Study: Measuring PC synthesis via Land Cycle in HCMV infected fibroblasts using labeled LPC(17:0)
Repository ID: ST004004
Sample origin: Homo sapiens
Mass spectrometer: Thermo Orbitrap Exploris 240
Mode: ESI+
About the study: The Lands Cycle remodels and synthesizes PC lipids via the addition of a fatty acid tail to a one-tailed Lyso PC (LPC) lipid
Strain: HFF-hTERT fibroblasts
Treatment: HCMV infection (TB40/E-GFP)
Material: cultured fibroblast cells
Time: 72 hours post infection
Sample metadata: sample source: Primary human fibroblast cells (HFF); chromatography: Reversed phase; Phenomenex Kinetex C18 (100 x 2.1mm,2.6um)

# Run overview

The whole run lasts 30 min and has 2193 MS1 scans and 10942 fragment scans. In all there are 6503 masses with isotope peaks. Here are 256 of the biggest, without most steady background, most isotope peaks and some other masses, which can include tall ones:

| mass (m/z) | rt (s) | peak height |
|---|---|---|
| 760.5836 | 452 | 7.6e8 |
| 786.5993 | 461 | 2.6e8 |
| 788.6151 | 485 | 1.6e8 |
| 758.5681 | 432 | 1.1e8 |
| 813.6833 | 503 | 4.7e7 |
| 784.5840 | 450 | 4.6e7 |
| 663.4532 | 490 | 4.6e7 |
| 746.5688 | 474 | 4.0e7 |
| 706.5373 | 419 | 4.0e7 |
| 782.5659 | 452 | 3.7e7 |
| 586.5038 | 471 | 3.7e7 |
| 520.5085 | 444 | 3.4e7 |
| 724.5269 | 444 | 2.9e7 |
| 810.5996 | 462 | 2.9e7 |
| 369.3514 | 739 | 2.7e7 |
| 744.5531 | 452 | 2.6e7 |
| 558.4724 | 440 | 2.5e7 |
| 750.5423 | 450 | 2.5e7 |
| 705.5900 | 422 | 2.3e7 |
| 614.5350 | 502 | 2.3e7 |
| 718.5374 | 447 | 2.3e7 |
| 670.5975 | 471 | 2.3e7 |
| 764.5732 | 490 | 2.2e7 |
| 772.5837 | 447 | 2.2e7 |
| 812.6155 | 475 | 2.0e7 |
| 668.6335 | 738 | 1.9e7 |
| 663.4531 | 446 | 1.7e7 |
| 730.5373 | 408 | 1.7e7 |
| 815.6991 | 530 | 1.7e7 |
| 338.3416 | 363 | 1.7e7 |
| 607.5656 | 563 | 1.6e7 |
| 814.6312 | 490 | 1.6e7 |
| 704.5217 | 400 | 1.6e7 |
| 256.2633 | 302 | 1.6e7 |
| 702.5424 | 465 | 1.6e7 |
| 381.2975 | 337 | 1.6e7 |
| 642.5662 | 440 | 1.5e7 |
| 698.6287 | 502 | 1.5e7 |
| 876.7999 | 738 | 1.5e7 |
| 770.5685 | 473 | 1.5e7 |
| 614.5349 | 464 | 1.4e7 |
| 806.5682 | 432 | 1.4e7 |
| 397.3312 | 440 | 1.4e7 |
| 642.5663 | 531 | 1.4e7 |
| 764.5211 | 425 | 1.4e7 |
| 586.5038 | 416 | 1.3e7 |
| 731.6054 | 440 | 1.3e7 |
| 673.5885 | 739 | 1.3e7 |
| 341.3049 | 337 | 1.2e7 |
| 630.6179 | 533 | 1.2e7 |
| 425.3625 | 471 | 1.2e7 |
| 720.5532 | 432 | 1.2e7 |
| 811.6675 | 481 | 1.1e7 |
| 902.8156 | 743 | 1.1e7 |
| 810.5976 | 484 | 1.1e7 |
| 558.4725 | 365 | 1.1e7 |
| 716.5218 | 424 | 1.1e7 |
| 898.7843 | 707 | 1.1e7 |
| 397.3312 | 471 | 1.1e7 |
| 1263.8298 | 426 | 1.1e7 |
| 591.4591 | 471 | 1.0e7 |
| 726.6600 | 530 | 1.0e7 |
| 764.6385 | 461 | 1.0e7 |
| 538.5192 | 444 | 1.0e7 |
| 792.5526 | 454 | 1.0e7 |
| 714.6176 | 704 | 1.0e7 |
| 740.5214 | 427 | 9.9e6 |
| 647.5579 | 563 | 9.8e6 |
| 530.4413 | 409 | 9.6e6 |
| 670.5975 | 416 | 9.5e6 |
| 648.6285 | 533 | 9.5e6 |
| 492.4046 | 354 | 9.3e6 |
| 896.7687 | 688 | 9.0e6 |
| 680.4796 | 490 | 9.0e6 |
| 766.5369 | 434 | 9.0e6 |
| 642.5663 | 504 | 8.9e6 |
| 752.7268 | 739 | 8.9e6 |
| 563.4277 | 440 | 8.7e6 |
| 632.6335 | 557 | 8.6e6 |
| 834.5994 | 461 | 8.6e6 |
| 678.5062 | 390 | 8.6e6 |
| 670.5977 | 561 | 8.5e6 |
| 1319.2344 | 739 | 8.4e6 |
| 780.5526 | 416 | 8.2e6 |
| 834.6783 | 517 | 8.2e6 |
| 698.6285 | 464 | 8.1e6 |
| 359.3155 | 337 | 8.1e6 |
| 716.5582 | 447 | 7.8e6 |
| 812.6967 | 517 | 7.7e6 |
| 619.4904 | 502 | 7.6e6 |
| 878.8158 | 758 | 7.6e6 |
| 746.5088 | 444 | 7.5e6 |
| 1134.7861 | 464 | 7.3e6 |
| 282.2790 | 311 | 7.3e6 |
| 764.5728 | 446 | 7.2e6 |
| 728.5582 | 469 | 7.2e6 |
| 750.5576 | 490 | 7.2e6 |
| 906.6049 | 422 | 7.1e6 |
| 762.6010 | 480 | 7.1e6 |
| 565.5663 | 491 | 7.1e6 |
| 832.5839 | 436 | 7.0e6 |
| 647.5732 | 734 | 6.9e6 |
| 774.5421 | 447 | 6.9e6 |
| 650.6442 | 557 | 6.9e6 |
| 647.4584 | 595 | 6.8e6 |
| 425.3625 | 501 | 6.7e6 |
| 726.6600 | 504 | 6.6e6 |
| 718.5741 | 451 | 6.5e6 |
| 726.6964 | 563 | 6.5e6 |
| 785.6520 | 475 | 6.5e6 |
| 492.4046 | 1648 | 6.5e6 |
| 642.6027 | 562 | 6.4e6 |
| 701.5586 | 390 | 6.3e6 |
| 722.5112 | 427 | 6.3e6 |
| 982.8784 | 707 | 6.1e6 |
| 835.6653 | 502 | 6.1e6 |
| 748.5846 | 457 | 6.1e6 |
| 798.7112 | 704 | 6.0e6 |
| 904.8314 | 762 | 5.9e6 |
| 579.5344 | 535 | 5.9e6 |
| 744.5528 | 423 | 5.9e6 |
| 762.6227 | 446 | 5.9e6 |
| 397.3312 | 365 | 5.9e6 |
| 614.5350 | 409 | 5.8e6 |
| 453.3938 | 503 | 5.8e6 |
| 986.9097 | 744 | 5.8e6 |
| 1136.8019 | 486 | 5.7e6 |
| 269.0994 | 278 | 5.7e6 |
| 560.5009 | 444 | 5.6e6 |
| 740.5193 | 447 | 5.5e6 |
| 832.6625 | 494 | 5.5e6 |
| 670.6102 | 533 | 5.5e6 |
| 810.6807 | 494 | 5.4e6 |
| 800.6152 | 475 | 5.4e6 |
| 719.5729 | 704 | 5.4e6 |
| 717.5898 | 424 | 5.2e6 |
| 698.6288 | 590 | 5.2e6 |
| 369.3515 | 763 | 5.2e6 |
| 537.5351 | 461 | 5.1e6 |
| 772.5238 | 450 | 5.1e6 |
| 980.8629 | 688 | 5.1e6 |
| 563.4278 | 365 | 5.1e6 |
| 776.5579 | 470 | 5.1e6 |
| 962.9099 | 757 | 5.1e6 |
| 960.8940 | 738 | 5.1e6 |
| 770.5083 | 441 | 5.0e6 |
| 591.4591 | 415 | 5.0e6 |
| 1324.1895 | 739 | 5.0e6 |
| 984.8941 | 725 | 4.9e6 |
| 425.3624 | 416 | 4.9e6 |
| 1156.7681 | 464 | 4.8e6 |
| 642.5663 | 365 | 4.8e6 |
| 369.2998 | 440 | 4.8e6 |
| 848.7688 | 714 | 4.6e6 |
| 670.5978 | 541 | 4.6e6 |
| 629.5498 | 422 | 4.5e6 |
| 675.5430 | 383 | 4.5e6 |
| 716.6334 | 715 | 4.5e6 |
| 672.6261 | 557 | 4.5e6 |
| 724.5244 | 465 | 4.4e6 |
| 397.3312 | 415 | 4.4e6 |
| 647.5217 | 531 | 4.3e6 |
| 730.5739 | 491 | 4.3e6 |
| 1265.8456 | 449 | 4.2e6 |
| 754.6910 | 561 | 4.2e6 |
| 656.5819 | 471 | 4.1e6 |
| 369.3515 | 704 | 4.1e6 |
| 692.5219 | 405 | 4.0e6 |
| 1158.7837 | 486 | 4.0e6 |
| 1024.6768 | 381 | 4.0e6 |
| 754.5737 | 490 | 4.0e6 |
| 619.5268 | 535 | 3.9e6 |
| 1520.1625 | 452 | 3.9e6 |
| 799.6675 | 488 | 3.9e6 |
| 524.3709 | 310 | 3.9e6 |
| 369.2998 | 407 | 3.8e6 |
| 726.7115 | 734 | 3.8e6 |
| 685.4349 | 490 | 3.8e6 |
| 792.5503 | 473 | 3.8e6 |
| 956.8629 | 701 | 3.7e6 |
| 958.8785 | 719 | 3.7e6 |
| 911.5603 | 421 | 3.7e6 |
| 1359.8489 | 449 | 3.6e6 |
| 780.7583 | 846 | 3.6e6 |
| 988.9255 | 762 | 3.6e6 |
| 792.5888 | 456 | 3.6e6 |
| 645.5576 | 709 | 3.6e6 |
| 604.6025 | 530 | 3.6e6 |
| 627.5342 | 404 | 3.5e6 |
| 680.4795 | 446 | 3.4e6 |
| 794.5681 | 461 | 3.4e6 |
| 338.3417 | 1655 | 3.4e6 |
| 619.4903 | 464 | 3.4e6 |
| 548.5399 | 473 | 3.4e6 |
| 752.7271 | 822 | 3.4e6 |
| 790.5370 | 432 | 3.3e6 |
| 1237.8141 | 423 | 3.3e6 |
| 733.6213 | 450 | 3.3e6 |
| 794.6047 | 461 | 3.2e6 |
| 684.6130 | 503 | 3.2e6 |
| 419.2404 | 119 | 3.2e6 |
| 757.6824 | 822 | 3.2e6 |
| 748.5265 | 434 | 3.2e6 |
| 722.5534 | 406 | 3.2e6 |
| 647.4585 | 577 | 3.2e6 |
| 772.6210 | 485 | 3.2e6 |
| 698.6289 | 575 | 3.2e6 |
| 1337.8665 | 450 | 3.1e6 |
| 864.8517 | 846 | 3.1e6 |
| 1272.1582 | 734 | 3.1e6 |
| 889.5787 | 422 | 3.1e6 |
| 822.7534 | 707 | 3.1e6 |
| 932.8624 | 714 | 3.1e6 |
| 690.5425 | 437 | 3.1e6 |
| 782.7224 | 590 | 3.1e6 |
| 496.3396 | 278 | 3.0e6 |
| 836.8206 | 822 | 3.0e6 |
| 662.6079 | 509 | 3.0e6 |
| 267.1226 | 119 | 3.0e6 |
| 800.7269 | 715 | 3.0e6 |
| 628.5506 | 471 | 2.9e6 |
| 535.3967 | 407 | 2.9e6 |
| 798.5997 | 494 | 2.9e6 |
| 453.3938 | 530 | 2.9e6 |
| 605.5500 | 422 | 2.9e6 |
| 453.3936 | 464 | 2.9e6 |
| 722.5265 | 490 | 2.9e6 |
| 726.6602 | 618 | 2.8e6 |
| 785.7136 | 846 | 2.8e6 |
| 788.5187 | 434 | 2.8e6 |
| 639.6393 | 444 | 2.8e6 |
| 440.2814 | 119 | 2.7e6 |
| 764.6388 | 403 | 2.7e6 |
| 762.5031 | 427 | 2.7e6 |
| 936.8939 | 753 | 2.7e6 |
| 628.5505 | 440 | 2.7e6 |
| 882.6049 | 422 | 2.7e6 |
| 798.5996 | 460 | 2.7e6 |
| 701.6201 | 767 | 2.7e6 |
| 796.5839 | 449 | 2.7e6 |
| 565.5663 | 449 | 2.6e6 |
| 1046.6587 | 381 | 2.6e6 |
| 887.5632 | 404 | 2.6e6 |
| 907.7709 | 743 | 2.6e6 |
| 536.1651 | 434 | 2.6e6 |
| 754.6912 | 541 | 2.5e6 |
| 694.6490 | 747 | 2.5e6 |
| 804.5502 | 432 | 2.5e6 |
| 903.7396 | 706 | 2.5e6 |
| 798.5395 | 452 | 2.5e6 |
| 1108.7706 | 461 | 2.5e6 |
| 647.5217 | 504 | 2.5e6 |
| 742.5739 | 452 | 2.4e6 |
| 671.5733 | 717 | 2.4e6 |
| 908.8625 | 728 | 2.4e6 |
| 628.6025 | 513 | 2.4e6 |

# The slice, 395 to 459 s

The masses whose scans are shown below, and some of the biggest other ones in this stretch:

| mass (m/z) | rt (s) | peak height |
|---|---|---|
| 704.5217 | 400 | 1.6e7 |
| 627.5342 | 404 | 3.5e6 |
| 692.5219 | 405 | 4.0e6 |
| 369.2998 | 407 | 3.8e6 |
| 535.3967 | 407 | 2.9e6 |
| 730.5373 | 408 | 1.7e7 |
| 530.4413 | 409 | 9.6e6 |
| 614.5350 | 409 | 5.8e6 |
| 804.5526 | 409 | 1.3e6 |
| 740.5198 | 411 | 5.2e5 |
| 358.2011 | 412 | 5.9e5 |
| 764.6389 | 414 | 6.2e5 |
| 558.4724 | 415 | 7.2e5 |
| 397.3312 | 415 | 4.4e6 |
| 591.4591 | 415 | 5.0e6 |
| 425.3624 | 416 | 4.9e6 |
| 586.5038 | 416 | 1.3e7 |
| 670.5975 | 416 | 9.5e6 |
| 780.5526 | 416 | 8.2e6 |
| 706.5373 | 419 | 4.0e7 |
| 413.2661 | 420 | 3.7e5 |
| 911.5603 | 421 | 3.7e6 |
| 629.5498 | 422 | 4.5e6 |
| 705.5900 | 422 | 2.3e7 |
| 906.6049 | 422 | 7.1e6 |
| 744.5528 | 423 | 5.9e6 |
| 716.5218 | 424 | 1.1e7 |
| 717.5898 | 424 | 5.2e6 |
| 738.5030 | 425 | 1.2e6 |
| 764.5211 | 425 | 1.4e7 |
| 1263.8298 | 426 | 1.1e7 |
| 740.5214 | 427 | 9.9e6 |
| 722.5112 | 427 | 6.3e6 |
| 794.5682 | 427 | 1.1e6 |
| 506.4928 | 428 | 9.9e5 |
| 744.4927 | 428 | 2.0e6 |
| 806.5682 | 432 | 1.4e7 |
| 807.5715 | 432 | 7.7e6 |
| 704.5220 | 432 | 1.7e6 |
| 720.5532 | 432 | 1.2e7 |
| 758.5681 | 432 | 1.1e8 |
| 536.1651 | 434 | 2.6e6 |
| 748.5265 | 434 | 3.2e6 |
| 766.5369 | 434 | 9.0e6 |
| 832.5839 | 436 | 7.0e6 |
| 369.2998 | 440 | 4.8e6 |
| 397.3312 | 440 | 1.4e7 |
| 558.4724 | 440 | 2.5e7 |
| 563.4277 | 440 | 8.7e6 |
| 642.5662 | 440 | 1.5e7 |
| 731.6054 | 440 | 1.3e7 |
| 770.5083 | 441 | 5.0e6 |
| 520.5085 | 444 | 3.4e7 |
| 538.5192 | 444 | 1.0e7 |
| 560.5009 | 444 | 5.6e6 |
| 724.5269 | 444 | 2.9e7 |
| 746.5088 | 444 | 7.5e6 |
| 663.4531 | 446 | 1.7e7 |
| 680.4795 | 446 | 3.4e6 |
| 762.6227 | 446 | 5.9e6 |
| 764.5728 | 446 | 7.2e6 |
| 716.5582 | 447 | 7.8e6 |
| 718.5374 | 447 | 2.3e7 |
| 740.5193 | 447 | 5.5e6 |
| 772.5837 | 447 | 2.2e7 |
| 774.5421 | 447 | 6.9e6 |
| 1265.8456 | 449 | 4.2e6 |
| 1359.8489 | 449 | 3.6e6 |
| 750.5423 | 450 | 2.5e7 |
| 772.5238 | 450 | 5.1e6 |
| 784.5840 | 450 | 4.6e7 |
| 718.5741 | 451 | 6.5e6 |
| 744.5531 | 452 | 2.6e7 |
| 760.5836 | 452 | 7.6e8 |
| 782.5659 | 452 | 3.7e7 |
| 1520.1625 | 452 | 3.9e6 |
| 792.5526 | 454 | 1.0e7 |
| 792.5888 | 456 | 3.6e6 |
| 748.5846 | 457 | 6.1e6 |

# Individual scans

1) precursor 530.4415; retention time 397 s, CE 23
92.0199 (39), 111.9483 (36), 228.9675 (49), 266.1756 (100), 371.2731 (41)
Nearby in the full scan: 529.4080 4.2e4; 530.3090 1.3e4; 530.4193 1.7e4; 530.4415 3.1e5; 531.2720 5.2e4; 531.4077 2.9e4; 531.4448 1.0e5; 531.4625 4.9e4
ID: Best ion formula, uncertain: C30H60NO6+. Some main peaks are unassigned, so the spectrum may be mixed.

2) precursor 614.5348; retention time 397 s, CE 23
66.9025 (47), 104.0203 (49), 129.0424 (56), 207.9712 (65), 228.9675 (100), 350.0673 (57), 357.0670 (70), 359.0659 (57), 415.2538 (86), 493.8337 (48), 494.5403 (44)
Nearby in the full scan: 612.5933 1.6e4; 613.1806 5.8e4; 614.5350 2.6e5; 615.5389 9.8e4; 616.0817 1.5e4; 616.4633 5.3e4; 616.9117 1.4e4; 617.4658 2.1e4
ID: The ion is C36H72NO6+. This scan alone may not settle the call. Some main peaks are unassigned, so the spectrum may be mixed.

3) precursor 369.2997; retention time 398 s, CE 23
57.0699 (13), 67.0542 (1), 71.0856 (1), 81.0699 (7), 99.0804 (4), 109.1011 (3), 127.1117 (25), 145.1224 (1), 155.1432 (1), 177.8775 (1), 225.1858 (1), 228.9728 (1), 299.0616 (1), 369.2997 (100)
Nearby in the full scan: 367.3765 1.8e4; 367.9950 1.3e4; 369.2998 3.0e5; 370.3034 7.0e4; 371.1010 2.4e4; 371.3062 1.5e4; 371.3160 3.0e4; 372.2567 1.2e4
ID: Best ion formula, uncertain: C22H41O4+.
Annotated peaks:
  369.2997 precursor
  155.1432 C10H19O+
  127.1117 C8H15O+
  109.1011 C8H13+
  99.0804 C6H11O+
  81.0699 C6H9+
  71.0856 C5H11+
  57.0699 C4H9+

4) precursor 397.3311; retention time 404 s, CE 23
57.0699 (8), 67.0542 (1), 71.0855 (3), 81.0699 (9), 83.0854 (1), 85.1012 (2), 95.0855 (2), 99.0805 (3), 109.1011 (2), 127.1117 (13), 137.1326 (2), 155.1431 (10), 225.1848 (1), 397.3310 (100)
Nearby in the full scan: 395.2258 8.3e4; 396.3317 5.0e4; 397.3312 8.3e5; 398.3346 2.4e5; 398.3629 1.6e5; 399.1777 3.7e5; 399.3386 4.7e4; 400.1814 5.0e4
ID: The ion is C24H45O4+. Confidence 0.99.
Annotated peaks:
  397.3310 precursor
  225.1848 C14H25O2+
  155.1431 C10H19O+
  137.1326 C10H17+
  127.1117 C8H15O+
  109.1011 C8H13+
  99.0805 C6H11O+
  95.0855 C7H11+
  85.1012 C6H13+
  83.0854 C6H11+
  81.0699 C6H9+
  71.0855 C5H11+
  67.0542 C5H7+
  57.0699 C4H9+
Ranked candidates for C24H46O5 [M+H-H2O]+:
  [2-(hydroxymethyl)-2-(octanoyloxymethyl)butyl] decanoate, CCCCCCCCCC(=O)OCC(CC)(CO)COC(=O)CCCCCCC 0.18
  something else 0.82

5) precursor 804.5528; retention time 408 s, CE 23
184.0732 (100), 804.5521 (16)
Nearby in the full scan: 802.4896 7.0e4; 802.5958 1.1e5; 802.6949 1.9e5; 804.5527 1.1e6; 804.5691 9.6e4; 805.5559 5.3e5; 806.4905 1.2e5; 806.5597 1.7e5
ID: C46H79NO8P+; most likely C46H78NO8P as [M+H]+. No structure assigned. Confidence 0.91.
Annotated peaks:
  804.5521 precursor
  184.0732 C5H15NO4P+

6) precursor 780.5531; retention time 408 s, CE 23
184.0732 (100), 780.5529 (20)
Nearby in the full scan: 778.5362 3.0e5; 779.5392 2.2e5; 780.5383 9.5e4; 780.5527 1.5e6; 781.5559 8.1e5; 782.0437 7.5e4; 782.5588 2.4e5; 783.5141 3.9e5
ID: C44H79NO8P+; most likely C44H78NO8P as [M+H]+. No structure assigned. This scan alone may not settle the call. Confidence 0.84.
Annotated peaks:
  780.5529 precursor
  184.0732 C5H15NO4P+

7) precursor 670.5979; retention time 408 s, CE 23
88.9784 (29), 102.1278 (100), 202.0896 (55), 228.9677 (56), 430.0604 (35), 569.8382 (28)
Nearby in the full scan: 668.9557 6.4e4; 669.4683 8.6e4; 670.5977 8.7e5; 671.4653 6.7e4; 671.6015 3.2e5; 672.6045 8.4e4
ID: Best ion formula, uncertain: C40H80NO6+. This scan alone may not settle the call. Some main peaks are unassigned, so the spectrum may be mixed.

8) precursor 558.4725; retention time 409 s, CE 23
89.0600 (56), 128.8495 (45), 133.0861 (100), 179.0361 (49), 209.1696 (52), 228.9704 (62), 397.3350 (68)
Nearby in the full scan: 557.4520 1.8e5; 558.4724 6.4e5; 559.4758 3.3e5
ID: Best ion formula, uncertain: C32H64NO6+. This scan alone may not settle the call.

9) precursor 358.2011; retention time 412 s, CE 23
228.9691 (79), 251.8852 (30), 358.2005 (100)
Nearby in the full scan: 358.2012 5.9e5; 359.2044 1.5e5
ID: Likely siloxane background ion. This scan alone may not settle the call. Confidence 0.93.

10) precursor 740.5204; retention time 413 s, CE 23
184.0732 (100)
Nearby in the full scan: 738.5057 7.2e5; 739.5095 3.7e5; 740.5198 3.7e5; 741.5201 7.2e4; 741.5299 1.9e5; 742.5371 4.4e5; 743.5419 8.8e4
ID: Best ion formula, uncertain: C41H75NO8P+.
Annotated peaks:
  184.0732 C5H15NO4P+

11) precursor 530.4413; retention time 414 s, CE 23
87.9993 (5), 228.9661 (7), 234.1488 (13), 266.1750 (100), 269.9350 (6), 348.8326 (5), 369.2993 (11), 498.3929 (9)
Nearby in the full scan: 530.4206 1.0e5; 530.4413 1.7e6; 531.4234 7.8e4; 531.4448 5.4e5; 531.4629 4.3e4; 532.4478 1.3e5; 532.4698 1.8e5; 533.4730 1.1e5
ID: Best ion formula, uncertain: C30H60NO6+. Confidence 0.73.
Annotated peaks:
  369.2993 C22H41O4+
  266.1750 C15H24NO3+
  234.1488 C14H20NO2+

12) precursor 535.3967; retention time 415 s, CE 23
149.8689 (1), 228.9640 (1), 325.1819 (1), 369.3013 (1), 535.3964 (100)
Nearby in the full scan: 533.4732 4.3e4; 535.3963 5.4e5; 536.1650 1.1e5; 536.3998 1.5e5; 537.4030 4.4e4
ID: Best ion formula, uncertain: C30H56NaO6+. This ion alone may not settle the call.

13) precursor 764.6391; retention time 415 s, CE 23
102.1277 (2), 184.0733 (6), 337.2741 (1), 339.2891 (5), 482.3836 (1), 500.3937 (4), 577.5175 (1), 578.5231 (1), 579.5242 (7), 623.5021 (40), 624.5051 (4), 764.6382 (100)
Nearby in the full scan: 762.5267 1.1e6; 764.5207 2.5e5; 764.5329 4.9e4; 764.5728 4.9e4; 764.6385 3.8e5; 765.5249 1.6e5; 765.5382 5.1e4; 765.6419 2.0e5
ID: Best ion formula, uncertain: C46H86NO7+. The call may need more than this one scan.

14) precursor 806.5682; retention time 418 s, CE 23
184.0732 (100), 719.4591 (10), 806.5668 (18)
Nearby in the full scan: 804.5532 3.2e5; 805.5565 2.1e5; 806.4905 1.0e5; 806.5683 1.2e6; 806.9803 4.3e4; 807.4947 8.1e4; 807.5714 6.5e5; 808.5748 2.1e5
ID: Lipid PC 38:6 (C46H80NO8P, [M+H]+); chains and positions are not fixed. Confidence 0.97.
Annotated peaks:
  806.5668 precursor
  184.0732 C5H15NO4P+

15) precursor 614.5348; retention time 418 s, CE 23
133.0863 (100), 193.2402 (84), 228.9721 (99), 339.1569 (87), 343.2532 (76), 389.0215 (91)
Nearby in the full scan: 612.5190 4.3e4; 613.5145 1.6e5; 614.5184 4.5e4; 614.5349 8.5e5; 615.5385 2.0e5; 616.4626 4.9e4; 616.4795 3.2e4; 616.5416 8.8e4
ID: Best ion formula, uncertain: C36H72NO6+. Some main peaks are unassigned, so the spectrum may be mixed.

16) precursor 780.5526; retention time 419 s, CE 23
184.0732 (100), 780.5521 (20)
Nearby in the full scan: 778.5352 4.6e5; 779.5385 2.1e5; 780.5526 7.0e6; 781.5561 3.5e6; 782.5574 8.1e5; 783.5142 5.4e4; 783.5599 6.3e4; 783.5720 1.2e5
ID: C44H79NO8P+; most likely C44H78NO8P as [M+H]+. No structure assigned. This scan alone may not settle the call. Confidence 0.84.
Annotated peaks:
  780.5521 precursor
  184.0732 C5H15NO4P+

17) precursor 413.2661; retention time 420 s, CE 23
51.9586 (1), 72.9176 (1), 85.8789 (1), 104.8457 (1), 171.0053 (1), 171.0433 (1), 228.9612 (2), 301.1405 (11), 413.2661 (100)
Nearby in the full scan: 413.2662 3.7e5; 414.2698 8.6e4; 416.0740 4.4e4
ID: [M+Na]+ of C24H38O4; a weak lead is Dioctyl Phthalate, CCCCCCCCOC(=O)c1ccccc1C(=O)OCCCCCCCC or something close to it. Confidence 0.53. Class: Benzene and substituted derivatives.
Annotated peaks:
  413.2661 precursor
  301.1405 C16H22NaO4+
  171.0433 C11H7O2+

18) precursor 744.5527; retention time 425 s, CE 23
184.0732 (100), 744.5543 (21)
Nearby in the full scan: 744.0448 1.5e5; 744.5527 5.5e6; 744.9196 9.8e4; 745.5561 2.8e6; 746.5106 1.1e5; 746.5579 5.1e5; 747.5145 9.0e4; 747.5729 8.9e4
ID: C41H79NO8P+; most likely C41H78NO8P as [M+H]+. No structure assigned. Confidence 0.91.
Annotated peaks:
  744.5543 precursor
  184.0732 C5H15NO4P+

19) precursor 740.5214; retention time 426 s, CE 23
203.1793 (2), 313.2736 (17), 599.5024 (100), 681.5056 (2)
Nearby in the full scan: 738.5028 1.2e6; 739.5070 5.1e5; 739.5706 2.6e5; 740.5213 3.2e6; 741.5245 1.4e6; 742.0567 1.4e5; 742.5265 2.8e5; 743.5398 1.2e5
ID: Fragments are those of a phosphatidylethanolamine. Mass fits PE 36:4, C41H74NO8P, as [M+H]+.
Annotated peaks:
  599.5024 C39H67O4+
  313.2736 C19H37O3+

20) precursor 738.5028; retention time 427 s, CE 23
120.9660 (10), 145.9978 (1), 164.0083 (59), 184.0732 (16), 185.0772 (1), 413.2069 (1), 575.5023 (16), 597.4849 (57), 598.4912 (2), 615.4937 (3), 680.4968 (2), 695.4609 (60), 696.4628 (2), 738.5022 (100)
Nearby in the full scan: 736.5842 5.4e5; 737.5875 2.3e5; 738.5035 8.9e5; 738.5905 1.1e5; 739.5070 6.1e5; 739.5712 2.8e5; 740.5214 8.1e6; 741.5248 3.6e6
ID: The ion is C39H74NNaO8P+. Confidence 0.95. Class: Glycerophospholipids.
Annotated peaks:
  738.5022 precursor
  695.4609 C37H69NaO8P+ (loss of C2H5N)
  597.4849 C37H66NaO4+
  164.0083 C2H8NNaO4P+

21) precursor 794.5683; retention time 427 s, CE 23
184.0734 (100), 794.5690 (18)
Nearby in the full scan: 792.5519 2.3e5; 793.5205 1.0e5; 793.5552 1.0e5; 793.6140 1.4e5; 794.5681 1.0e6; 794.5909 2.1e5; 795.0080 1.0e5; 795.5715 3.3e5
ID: C45H81NO8P+; most likely C45H80NO8P as [M+H]+. No structure assigned. Confidence 0.91. Class: Glycerophospholipids.
Annotated peaks:
  794.5690 precursor
  184.0734 C5H15NO4P+

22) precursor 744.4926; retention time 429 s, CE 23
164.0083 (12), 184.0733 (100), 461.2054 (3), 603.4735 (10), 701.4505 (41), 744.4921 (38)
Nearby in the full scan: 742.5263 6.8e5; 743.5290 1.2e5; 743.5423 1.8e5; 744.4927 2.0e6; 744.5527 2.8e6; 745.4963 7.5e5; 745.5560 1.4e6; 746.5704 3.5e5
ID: The ion is C41H72NNaO7P+. Confidence 0.96.
Annotated peaks:
  744.4921 precursor
  701.4505 C39H67NaO7P+ (loss of C2H5N)
  603.4735 C39H64NaO3+
  164.0083 C2H8NNaO4P+

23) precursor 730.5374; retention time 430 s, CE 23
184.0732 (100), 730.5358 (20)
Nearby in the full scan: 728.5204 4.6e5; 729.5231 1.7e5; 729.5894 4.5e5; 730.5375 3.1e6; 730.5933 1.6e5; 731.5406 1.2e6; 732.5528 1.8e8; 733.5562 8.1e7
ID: C40H77NO8P+; most likely C40H76NO8P as [M+H]+. No structure assigned. This scan alone may not settle the call. Confidence 0.82.
Annotated peaks:
  730.5358 precursor
  184.0732 C5H15NO4P+

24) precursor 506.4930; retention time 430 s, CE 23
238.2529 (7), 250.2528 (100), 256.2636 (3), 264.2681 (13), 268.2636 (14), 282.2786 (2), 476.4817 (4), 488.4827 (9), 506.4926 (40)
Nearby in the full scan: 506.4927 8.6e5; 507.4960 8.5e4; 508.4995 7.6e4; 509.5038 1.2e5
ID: The ion is C33H64NO2+. Confidence 1.00.
Annotated peaks:
  506.4926 precursor
  488.4827 C33H62NO+ (loss of H2O)
  476.4817 C32H62NO+ (loss of CH2O)
  268.2636 C17H34NO+
  264.2681 C18H34N+
  250.2528 C17H32N+
  238.2529 C16H32N+

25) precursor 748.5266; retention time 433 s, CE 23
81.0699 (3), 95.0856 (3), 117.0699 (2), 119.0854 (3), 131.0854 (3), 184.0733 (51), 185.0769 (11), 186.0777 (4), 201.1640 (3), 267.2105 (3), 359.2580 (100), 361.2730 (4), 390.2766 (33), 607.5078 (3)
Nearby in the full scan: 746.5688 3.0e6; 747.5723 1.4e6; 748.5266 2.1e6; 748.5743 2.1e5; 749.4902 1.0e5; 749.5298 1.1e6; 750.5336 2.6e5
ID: The ion is C43H75NO7P+. Confidence 1.00. Class: Glycerophospholipids.
Annotated peaks:
  390.2766 C20H41NO4P+
  361.2730 C23H37O3+
  359.2580 C23H35O3+
  184.0733 C5H15NO4P+

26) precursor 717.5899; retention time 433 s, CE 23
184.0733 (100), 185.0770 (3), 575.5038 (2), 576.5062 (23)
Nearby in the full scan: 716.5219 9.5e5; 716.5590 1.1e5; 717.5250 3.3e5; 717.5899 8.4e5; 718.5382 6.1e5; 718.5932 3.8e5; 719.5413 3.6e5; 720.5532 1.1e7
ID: C40H82N2O6P+; most likely C40H81N2O6P as [M+H]+. No structure assigned. Confidence 1.00.
Annotated peaks:
  184.0733 C5H15NO4P+

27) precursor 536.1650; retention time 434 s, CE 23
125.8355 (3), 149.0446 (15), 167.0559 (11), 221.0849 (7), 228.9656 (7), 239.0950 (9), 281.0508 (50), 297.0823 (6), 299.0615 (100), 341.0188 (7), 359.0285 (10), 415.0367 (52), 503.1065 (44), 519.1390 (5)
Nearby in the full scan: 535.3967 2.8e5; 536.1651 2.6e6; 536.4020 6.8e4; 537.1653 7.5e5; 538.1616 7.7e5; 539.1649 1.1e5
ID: No annotation.

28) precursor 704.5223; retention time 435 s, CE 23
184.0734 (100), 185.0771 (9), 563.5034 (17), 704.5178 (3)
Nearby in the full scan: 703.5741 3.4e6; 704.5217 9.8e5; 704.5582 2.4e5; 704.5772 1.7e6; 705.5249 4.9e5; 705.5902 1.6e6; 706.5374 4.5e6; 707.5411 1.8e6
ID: The ion is C38H75NO8P+. Confidence 0.98. Class: Glycerophospholipids.
Annotated peaks:
  704.5178 precursor
  563.5034 C36H67O4+
  184.0734 C5H15NO4P+

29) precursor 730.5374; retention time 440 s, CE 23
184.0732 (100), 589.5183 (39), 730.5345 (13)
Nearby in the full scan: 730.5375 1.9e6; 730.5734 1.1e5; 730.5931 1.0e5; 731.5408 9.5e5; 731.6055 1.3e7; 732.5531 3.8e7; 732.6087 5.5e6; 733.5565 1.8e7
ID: The ion is C40H77NO8P+. Confidence 1.00.
Annotated peaks:
  730.5345 precursor
  589.5183 C38H69O4+
  184.0732 C5H15NO4P+

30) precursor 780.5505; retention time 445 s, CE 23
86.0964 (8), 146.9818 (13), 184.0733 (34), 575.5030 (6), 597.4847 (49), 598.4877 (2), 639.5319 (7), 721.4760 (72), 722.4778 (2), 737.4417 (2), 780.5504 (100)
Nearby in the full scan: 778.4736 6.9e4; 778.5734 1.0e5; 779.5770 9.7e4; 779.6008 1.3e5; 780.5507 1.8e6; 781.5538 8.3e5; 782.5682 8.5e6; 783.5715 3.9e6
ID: The ion is C42H80NNaO8P+. Confidence 0.99.
Annotated peaks:
  780.5504 precursor
  721.4760 C39H71NaO8P+ (loss of C3H9N)
  639.5319 C40H72NaO4+
  575.5030 C37H67O4+
  146.9818 C2H5NaO4P+
  86.0964 C5H12N+

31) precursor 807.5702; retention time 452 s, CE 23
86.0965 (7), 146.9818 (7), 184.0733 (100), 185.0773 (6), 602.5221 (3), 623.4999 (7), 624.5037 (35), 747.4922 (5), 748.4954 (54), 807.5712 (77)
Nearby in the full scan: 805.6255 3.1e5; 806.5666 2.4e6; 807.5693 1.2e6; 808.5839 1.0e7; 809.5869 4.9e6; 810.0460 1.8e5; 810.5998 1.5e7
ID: Best ion formula, uncertain: C44H82NNaO8P+. The selected precursor is its M+1 isotope peak. Confidence 0.88.

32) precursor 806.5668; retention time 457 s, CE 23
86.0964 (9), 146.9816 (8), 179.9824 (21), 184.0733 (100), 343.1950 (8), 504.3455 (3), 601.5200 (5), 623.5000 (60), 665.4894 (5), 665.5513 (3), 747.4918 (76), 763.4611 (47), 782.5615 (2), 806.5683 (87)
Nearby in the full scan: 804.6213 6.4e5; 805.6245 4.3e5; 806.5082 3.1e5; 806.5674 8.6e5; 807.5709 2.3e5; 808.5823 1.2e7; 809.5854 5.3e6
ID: The ion is C44H82NNaO8P+. Confidence 0.90.
Annotated peaks:
  806.5683 precursor
  747.4918 C41H73NaO8P+ (loss of C3H9N)
  601.5200 C39H69O4+
  179.9824 C5H4NNaO3P+
  146.9816 C2H5NaO4P+
  86.0964 C5H12N+

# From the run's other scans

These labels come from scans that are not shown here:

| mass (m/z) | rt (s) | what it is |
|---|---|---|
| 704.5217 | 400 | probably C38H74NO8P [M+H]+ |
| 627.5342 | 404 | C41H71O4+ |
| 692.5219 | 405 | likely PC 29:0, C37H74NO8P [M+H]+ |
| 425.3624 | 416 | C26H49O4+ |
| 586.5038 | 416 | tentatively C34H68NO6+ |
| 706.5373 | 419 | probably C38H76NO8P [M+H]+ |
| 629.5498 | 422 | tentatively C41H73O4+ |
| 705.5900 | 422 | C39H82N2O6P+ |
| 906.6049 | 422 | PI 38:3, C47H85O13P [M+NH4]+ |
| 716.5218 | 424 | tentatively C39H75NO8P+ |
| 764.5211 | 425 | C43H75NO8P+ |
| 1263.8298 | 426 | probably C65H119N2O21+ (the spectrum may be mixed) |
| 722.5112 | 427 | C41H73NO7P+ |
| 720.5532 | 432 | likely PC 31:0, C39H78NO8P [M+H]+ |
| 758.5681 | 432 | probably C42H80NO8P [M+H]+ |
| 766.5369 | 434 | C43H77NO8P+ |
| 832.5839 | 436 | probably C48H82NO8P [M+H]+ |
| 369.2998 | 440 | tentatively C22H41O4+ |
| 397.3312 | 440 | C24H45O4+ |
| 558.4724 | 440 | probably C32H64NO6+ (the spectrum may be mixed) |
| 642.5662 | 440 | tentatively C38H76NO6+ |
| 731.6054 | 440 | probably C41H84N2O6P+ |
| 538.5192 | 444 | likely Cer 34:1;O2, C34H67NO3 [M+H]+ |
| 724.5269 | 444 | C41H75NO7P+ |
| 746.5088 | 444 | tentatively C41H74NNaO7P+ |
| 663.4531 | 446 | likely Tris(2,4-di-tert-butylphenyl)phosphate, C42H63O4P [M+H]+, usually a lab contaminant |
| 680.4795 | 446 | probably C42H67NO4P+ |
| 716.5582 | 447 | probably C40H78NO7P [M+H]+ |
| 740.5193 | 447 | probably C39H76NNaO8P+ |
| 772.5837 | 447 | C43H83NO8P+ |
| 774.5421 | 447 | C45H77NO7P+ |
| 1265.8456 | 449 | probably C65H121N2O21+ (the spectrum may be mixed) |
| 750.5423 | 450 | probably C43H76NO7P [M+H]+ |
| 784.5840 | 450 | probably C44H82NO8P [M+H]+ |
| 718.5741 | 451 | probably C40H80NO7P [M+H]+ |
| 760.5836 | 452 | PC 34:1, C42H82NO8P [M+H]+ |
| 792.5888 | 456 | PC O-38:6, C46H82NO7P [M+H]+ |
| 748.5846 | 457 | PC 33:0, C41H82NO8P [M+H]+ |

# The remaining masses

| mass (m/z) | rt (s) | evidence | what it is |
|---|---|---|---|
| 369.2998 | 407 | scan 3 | tentatively C22H41O4+ |
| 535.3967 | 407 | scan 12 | tentatively C30H56NaO6+ |
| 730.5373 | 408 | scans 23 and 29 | probably C40H76NO8P [M+H]+ |
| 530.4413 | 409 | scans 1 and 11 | tentatively C30H60NO6+ (the spectrum may be mixed) |
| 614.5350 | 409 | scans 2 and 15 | probably C36H72NO6+ (the spectrum may be mixed) |
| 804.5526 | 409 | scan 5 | probably C46H78NO8P [M+H]+ |
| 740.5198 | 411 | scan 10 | tentatively C41H75NO8P+ |
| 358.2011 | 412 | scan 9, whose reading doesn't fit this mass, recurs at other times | no label (perhaps background, or a peak's tail) |
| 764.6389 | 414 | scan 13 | tentatively C46H86NO7+ |
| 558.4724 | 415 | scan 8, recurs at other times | tentatively C32H64NO6+ (perhaps background, or a peak's tail) |
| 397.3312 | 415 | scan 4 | C24H45O4+ |
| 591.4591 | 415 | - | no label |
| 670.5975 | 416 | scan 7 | tentatively C40H80NO6+ (the spectrum may be mixed) |
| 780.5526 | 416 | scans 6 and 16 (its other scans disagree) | probably C44H78NO8P [M+H]+ |
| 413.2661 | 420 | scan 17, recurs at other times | tentatively Dioctyl Phthalate or an isomer, C24H38O4 [M+Na]+, usually a lab contaminant (perhaps background, or a peak's tail) |
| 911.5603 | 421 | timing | probably [M+Na]+ of the molecule that gives 906.6049 (PI 38:3) |
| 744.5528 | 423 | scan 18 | probably C41H78NO8P [M+H]+ |
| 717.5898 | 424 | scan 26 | probably C40H81N2O6P [M+H]+ |
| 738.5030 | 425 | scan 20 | C39H74NNaO8P+ |
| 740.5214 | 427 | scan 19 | PE 36:4, C41H74NO8P [M+H]+ |
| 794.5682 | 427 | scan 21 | probably C45H80NO8P [M+H]+ |
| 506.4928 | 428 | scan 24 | C33H64NO2+ |
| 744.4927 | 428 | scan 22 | C41H72NNaO7P+ |
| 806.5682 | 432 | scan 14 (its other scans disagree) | PC 38:6, C46H80NO8P [M+H]+ |
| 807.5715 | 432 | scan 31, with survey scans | probably an isotope peak of 806.5682 |
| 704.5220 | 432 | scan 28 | C38H75NO8P+ |
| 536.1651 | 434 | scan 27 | no label |
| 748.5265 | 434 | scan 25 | C43H75NO7P+ |
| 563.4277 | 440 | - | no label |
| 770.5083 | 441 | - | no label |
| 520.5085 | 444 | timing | probably [M+H-H2O]+ of the molecule that gives 538.5192 (likely Cer 34:1;O2) |
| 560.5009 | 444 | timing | probably [M+Na]+ of the molecule that gives 538.5192 (likely Cer 34:1;O2) |
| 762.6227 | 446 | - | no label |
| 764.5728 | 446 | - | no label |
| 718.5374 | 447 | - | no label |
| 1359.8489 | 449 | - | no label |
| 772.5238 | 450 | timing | probably [M+Na]+ of the molecule that gives 750.5423 (C43H76NO7P) |
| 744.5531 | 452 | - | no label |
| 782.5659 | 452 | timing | probably [M+Na]+ of the molecule that gives 760.5836 (PC 34:1) |
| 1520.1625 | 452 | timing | probably [2M+H]+ of the molecule that gives 760.5836 (PC 34:1) |
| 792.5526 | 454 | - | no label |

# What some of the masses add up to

- At 422 s, 2 masses probably come from one molecule, PI 38:3 (C47H85O13P): 906.6049 [M+NH4]+ and 911.5603 [M+Na]+.
- At 444 s, 3 masses probably come from one molecule, likely Cer 34:1;O2 (C34H67NO3): 538.5192 [M+H]+, 560.5009 [M+Na]+ and 520.5085 [M+H-H2O]+.
- At 450 s, 2 masses probably come from one molecule, C43H76NO7P: 750.5423 [M+H]+ and 772.5238 [M+Na]+.
- At 452 s, 3 masses probably come from one molecule, PC 34:1 (C42H82NO8P): 760.5836 [M+H]+, 782.5659 [M+Na]+ and 1520.1625 [2M+H]+.